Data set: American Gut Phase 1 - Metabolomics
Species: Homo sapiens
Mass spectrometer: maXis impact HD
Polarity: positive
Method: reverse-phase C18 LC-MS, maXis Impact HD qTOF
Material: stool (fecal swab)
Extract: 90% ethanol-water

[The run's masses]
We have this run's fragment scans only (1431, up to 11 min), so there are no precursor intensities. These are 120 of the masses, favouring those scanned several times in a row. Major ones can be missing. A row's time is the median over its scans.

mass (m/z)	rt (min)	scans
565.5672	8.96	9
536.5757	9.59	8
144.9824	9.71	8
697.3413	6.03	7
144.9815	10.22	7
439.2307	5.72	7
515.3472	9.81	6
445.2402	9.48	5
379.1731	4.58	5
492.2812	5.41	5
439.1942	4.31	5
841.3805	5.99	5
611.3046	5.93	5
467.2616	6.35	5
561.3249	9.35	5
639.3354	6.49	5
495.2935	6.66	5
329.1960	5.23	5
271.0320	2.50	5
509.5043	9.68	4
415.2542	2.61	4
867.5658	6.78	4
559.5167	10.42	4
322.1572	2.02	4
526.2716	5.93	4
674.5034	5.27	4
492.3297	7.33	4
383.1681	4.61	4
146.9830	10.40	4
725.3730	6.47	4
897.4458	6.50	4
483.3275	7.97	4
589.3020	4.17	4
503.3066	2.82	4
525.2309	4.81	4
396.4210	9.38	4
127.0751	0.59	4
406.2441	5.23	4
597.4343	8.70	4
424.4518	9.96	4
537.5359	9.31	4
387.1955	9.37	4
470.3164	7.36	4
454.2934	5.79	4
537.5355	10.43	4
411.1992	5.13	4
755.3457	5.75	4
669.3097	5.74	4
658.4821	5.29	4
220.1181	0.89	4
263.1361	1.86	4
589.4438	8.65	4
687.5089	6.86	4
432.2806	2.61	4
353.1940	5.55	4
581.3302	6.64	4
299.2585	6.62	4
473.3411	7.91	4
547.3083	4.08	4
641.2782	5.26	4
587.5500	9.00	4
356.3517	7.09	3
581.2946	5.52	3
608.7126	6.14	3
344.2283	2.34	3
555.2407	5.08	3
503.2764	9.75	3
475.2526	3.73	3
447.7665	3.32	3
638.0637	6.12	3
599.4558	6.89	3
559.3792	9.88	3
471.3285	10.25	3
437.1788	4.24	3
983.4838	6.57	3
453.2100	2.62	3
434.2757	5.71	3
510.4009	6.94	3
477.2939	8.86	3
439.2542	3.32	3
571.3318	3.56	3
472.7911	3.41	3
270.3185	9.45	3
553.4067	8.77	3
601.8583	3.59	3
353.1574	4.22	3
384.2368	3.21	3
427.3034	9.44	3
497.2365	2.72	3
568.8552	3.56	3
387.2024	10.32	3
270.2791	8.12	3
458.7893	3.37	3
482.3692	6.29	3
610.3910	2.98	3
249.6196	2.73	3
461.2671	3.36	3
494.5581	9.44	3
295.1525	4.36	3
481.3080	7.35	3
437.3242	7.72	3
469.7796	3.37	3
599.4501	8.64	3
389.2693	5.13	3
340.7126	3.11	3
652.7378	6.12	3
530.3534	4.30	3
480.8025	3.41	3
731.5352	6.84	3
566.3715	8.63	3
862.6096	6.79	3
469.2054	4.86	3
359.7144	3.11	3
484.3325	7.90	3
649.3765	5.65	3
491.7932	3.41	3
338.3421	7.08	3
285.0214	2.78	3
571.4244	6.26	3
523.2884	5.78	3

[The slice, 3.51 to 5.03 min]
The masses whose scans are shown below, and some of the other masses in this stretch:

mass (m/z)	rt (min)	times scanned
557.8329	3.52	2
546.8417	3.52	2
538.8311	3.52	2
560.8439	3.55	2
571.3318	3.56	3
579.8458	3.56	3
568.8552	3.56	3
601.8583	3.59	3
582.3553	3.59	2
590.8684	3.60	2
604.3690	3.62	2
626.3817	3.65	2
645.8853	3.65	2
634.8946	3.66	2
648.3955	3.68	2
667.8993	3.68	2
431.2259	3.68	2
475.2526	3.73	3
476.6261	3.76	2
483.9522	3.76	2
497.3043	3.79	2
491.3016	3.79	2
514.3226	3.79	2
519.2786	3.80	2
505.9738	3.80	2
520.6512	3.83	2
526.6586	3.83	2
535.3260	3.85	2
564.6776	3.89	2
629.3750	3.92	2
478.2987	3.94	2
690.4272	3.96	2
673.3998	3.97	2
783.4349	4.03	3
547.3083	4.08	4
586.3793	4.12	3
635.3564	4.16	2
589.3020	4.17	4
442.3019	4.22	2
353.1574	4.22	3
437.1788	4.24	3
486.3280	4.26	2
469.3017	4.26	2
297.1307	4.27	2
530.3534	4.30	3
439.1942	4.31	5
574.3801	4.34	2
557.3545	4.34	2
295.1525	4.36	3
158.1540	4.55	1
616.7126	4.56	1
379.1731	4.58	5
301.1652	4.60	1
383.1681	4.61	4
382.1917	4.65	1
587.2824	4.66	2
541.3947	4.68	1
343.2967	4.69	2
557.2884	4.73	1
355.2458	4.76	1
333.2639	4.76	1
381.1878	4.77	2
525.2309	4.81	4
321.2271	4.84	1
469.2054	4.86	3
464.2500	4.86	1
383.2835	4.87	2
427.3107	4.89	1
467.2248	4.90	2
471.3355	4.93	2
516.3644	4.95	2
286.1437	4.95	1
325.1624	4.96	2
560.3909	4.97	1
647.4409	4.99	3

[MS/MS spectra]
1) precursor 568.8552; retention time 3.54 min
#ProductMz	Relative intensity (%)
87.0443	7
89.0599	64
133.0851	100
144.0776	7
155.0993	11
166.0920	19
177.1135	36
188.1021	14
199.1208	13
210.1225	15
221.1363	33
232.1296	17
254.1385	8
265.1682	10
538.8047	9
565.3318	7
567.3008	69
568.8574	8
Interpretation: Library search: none. No confident formula. By mass alone: 89.0599 C4H9O2+, 87.0443 C4H7O2+. Often a marker: 89.0599 (polyethylene glycol unit); isomers are possible.

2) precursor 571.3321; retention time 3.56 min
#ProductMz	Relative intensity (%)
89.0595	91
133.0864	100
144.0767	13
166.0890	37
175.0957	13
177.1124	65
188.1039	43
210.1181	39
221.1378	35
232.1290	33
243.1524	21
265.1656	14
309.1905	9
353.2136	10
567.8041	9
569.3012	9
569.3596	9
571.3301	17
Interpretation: Ion formula probably C26H51O13+. Another ion of the same compound would help confirm this.

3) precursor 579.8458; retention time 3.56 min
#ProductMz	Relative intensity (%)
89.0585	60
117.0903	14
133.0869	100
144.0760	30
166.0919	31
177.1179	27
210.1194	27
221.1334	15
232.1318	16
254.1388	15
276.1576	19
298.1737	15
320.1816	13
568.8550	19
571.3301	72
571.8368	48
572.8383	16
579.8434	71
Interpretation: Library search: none. No confident formula. By mass alone: 144.0760 C5H10N3O2+, 89.0585 C4H9O2+. Often a marker: 89.0585 (polyethylene glycol unit); isomers are possible.

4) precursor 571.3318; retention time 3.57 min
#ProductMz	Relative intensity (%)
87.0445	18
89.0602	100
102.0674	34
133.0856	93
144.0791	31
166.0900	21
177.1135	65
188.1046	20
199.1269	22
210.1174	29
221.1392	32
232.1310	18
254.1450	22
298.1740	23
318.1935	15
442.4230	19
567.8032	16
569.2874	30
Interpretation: Ion formula probably C26H51O13+. Another ion of the same compound would help confirm this.

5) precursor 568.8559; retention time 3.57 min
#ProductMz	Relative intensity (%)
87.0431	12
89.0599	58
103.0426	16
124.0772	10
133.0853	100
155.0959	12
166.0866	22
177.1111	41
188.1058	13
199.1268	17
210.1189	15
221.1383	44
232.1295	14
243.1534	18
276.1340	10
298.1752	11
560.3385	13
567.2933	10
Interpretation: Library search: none. No confident formula. By mass alone: 89.0599 C4H9O2+, 87.0431 C4H7O2+. Often a marker: 89.0599 (polyethylene glycol unit); isomers are possible.

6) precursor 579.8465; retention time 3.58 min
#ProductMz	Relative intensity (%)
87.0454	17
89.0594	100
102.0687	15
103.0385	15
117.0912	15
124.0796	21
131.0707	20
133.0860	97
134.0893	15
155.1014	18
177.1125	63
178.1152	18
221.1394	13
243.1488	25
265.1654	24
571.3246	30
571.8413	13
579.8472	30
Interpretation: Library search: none. No confident formula. By mass alone: 133.0860 C6H13O3+, 131.0707 C6H11O3+, 117.0912 C6H13O2+, 103.0385 C4H7O3+, 89.0594 C4H9O2+. Often a marker: 133.0860 (polyethylene glycol unit), 89.0594 (polyethylene glycol unit); isomers are possible.

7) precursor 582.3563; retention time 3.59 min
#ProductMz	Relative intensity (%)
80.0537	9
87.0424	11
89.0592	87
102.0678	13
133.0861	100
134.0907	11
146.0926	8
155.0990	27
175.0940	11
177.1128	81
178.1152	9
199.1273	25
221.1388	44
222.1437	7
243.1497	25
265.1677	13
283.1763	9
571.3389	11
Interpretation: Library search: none. No confident formula. By mass alone: 133.0861 C6H13O3+, 89.0592 C4H9O2+. Often a marker: 133.0861 (polyethylene glycol unit), 89.0592 (polyethylene glycol unit); isomers are possible.

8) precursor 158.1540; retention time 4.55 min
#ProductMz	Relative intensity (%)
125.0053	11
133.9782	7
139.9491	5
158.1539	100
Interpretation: The ion is C9H20NO+.

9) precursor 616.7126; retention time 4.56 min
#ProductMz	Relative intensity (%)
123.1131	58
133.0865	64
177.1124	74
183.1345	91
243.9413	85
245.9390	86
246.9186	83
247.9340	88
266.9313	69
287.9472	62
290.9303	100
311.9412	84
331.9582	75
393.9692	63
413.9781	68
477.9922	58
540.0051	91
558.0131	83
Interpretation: Reads as inorganic or metal-containing ion.

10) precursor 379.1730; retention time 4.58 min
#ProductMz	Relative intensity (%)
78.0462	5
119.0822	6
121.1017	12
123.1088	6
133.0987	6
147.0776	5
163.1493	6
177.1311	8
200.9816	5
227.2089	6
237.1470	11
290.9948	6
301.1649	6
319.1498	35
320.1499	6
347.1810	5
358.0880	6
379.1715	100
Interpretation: Peaks explained: 319.1498 C16H24NaO5+, 301.1649 C15H25O6+, 121.1017 C9H13+. Ion formula probably C18H28NaO7+.

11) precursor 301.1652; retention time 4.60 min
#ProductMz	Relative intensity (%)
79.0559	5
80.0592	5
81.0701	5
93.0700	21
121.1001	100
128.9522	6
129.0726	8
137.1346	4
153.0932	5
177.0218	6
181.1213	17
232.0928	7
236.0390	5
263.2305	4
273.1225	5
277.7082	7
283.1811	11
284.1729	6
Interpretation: Assigned ions: 181.1213 C11H17O2+, 121.1001 C9H13+, 93.0700 C7H9+, 81.0701 C6H9+. Ion formula probably C15H25O6+.
Structure candidates for C15H24O6 [M+H]+, most likely first:
  0.14 trimethyl 1,3,5-trimethylcyclohexane-1,3,5-tricarboxylate, COC(=O)C1(C)CC(C)(C(=O)OC)CC(C)(C(=O)OC)C1
  0.04 trimethyl 1,1,3-trimethylhex-5-ene-1,3,5-tricarboxylate, C=C(CC(C)(CC(C)(C)C(=O)OC)C(=O)OC)C(=O)OC
  0.82 something else

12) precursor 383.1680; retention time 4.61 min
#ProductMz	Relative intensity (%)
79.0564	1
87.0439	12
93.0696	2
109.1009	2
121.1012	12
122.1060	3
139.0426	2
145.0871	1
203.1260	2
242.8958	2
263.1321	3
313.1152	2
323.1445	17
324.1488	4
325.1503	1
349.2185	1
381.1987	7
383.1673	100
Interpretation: Ion formula probably C17H28NaO8+.

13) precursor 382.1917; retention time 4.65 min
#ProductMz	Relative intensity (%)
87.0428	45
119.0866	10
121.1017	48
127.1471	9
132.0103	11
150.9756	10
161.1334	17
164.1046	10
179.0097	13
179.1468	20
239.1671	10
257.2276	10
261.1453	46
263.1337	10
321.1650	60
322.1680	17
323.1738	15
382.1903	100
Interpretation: Ion formula probably C18H30NaO7+. What was isolated is the M+1 isotope of that ion.

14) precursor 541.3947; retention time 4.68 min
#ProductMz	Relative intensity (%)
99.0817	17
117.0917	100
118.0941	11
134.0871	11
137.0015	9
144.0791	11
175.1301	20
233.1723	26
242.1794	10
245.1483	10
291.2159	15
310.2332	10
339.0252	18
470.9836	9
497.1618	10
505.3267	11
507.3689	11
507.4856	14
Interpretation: Assigned ions: 291.2159 C15H31O5+, 117.0917 C6H13O2+. [M+H]+ of C27H56O10, probably PPG (9), CC(O)COC(C)COC(C)COC(C)COC(C)COC(C)COC(C)COC(C)COC(C)CO.

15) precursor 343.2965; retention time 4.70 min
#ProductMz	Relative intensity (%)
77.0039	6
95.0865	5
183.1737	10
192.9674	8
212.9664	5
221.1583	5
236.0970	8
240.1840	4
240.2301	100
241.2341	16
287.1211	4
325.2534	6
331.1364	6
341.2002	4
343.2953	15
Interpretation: The ion is C19H39N2O3+. This scan alone may not settle the call.

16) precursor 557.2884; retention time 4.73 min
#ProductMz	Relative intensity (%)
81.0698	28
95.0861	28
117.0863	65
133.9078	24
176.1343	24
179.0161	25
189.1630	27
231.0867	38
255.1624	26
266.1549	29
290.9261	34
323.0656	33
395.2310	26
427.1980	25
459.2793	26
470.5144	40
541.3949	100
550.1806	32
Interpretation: Ion formula probably C33H42NaO6+. Another ion of the same compound would help confirm this.

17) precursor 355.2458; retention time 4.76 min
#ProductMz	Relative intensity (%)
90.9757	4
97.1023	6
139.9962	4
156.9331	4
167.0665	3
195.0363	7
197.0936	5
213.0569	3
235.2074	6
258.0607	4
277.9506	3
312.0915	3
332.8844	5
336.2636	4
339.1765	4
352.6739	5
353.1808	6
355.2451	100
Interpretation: Ion formula probably C18H36NaO5+. Another ion of the same compound would help confirm this.

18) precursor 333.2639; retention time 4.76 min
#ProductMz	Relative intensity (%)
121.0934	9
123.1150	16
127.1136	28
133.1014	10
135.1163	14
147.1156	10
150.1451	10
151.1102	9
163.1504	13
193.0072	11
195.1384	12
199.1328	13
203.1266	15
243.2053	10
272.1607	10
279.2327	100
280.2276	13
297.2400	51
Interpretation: Peaks explained: 297.2400 C18H33O3+, 279.2327 C18H31O2+, 203.1266 C10H19O4+, 147.1156 C11H15+, 135.1163 C10H15+, 133.1014 C10H13+. Ion formula probably C18H37O5+.
Structure candidates for C18H36O5 [M+H]+, most likely first:
  0.14 Isophloionolic acid, O=C(O)CCCCCCCC(O)C(O)CCCCCCCCO
  0.08 9,10,12-trihydroxyoctadecanoic acid, CCCCCCC(O)CC(O)C(O)CCCCCCCC(=O)O
  0.08 9,10,13-trihydroxystearic acid, CCCCCC(O)CCC(O)C(O)CCCCCCCC(=O)O
  0.07 10,13,16-trihydroxyoctadecanoic acid, CCC(O)CCC(O)CCC(O)CCCCCCCCC(=O)O
  0.05 8,12,15-trihydroxyoctadecanoic acid, CCCC(O)CCC(O)CCCC(O)CCCCCCC(=O)O
  0.58 something else

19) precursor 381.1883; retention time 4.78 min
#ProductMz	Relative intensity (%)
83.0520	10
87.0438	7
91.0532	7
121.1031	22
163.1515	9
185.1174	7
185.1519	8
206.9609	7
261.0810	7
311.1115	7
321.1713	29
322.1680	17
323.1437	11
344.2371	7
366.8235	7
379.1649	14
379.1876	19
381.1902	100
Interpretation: Ion formula probably C18H30NaO7+. This scan alone may not settle the call.

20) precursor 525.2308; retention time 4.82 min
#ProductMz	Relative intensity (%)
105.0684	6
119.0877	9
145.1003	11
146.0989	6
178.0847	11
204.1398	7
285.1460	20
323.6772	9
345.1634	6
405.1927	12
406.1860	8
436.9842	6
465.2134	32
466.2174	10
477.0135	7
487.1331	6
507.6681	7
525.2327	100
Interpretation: Ion formula probably C24H38NaO11+. This scan alone may not settle the call.

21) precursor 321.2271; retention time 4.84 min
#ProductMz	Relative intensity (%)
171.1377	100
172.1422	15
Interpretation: [M+H]+ of C16H32O6, probably 2-[2-[2-(2-hydroxyethoxy)ethoxy]ethoxy]ethyl octanoate, CCCCCCCC(=O)OCCOCCOCCOCCO. Likely class: Fatty Acyls. This scan alone may not settle the call.
Structure candidates for C16H32O6 [M+H]+, most likely first:
  0.74 2-[2-[2-(2-hydroxyethoxy)ethoxy]ethoxy]ethyl octanoate, CCCCCCCC(=O)OCCOCCOCCOCCO
  0.26 something else

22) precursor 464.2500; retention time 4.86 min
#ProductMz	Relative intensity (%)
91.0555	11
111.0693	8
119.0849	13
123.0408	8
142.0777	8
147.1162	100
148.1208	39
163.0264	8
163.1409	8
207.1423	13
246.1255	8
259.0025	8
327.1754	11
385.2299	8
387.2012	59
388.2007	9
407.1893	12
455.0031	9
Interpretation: Ion C21H38NO10+, likely [M+NH4]+ of C21H34O10; structure open. This scan alone may not settle the call.

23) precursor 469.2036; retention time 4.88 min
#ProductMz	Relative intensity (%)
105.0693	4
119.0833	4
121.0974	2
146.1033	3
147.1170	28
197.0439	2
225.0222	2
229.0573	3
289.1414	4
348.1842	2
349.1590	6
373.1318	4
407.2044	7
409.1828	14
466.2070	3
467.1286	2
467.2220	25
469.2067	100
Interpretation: Elutes with scan 22, and together they fit one molecule, C21H34O10, as [M+NH4]+ there and [M+Na]+ here. So this ion is probably C21H34NaO10+.

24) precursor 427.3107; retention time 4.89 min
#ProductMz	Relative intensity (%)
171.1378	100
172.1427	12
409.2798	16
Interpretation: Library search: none. Candidate ion formulas, none certain: C22H43N4O2S+, score 0.27.

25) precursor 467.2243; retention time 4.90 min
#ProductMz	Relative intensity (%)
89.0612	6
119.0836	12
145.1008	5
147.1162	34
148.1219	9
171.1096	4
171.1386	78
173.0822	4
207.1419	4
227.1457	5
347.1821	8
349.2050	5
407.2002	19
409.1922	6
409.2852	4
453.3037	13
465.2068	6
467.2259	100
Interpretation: Ion formula probably C22H36NaO9+. This scan alone may not settle the call.

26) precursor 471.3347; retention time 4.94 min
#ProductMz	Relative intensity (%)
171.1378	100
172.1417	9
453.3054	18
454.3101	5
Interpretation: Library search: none. Candidate ion formulas, none certain: C24H47N4O3S+, score 0.08.

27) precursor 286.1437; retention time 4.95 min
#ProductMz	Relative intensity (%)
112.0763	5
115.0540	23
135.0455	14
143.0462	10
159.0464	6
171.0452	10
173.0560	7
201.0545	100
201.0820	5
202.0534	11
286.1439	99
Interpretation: The ion is C17H20NO3+. This scan alone may not settle the call.

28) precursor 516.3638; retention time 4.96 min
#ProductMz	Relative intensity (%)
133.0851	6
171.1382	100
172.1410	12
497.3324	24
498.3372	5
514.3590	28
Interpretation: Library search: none. Candidate ion formulas, none certain: C26H50N3O7+, score 0.17. By mass alone: 171.1382 C10H19O2+.

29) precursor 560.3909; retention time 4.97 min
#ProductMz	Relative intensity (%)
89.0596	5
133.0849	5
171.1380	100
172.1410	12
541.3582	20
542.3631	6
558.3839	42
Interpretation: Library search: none. No confident formula. By mass alone: 171.1380 C10H19O2+, 89.0596 C4H9O2+.

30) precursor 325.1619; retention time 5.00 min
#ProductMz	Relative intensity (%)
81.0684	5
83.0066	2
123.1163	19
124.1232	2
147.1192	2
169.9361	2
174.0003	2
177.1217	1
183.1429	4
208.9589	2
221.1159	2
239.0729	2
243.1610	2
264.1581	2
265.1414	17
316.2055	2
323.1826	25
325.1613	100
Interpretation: Ion formula probably C15H26NaO6+. This scan alone may not settle the call.

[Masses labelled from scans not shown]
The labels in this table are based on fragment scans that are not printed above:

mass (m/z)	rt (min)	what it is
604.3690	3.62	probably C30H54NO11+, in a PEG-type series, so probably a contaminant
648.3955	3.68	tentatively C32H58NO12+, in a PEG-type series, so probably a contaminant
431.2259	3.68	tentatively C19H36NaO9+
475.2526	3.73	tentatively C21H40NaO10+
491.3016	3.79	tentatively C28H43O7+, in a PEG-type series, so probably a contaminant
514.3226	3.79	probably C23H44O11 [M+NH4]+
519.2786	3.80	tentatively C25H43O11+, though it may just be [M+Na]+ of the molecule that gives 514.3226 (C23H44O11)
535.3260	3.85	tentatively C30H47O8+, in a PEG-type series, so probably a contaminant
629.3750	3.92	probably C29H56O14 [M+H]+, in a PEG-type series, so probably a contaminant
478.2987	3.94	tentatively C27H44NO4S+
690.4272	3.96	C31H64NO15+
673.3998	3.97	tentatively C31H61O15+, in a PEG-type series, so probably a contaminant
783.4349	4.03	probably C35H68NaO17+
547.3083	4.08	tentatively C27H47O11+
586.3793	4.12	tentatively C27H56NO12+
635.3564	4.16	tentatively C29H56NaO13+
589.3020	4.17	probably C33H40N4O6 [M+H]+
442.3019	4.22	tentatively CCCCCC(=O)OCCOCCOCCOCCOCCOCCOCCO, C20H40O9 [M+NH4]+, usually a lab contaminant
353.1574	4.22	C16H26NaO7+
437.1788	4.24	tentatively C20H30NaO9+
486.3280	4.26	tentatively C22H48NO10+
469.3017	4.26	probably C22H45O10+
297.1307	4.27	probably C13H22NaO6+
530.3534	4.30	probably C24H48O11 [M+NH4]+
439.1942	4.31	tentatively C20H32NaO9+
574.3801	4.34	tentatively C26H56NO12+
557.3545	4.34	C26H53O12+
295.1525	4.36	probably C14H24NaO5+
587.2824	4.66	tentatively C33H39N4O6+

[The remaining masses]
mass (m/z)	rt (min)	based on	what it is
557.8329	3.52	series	probably a PEG-type polymer or detergent, one of a series with steps of C2H4O
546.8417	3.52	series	probably a PEG-type polymer or detergent, one of a series with steps of C2H4O
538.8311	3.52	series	probably a PEG-type polymer or detergent, one of a series with steps of C2H4O
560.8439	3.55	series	probably a PEG-type polymer or detergent, one of a series with steps of C2H4O
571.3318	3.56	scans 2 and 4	tentatively C26H51O13+, in a PEG-type series, so probably a contaminant
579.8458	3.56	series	probably a PEG-type polymer or detergent, one of a series with steps of C2H4O
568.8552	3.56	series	probably a PEG-type polymer or detergent, one of a series with steps of C2H4O
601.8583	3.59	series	probably a PEG-type polymer or detergent, one of a series with steps of C2H4O
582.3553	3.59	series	probably a PEG-type polymer or detergent, one of a series with steps of C2H4O
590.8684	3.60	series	probably a PEG-type polymer or detergent, one of a series with steps of C2H4O
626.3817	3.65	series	probably a PEG-type polymer or detergent, one of a series with steps of C2H4O
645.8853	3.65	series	probably a PEG-type polymer or detergent, one of a series with steps of C2H4O
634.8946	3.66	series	probably a PEG-type polymer or detergent, one of a series with steps of C2H4O
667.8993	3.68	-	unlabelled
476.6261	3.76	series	probably a PEG-type polymer or detergent, one of a series with steps of C2H4O
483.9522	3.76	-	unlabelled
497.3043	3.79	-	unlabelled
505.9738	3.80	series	probably a PEG-type polymer or detergent, one of a series with steps of C2H4O
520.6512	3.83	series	probably a PEG-type polymer or detergent, one of a series with steps of C2H4O
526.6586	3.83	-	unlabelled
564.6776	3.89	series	probably a PEG-type polymer or detergent, one of a series with steps of C2H4O
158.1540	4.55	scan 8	probably C9H20NO+
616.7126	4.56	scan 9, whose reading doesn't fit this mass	unlabelled
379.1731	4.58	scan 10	tentatively C18H28NaO7+
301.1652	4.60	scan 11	tentatively C15H25O6+
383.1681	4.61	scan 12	tentatively C17H28NaO8+
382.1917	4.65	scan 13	perhaps an isotope peak of C18H30NaO7+
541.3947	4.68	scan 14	likely PPG (9), C27H56O10 [M+H]+, usually a lab contaminant
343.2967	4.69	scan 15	probably C19H39N2O3+
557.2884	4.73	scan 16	tentatively C33H42NaO6+
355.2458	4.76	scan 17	tentatively C18H36NaO5+
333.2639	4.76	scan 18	tentatively C18H37O5+
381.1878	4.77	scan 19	tentatively C18H30NaO7+
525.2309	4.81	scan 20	tentatively C24H38NaO11+
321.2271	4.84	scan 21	likely 2-[2-[2-(2-hydroxyethoxy)ethoxy]ethoxy]ethyl octanoate, C16H32O6 [M+H]+, usually a lab contaminant
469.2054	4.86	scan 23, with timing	probably [M+Na]+ of the molecule that gives 464.2500 (C21H34O10)
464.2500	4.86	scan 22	probably C21H34O10 [M+NH4]+
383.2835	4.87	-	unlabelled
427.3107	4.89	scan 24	unlabelled
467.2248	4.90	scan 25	tentatively C22H36NaO9+
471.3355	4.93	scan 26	unlabelled
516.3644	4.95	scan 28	unlabelled
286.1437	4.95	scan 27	probably C17H20NO3+
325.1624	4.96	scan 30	tentatively C15H26NaO6+
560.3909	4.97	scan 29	unlabelled
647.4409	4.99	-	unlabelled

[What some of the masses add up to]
- At 4.86 min, 2 masses probably come from one molecule, C21H34O10: 464.2500 [M+NH4]+ and 469.2054 [M+Na]+.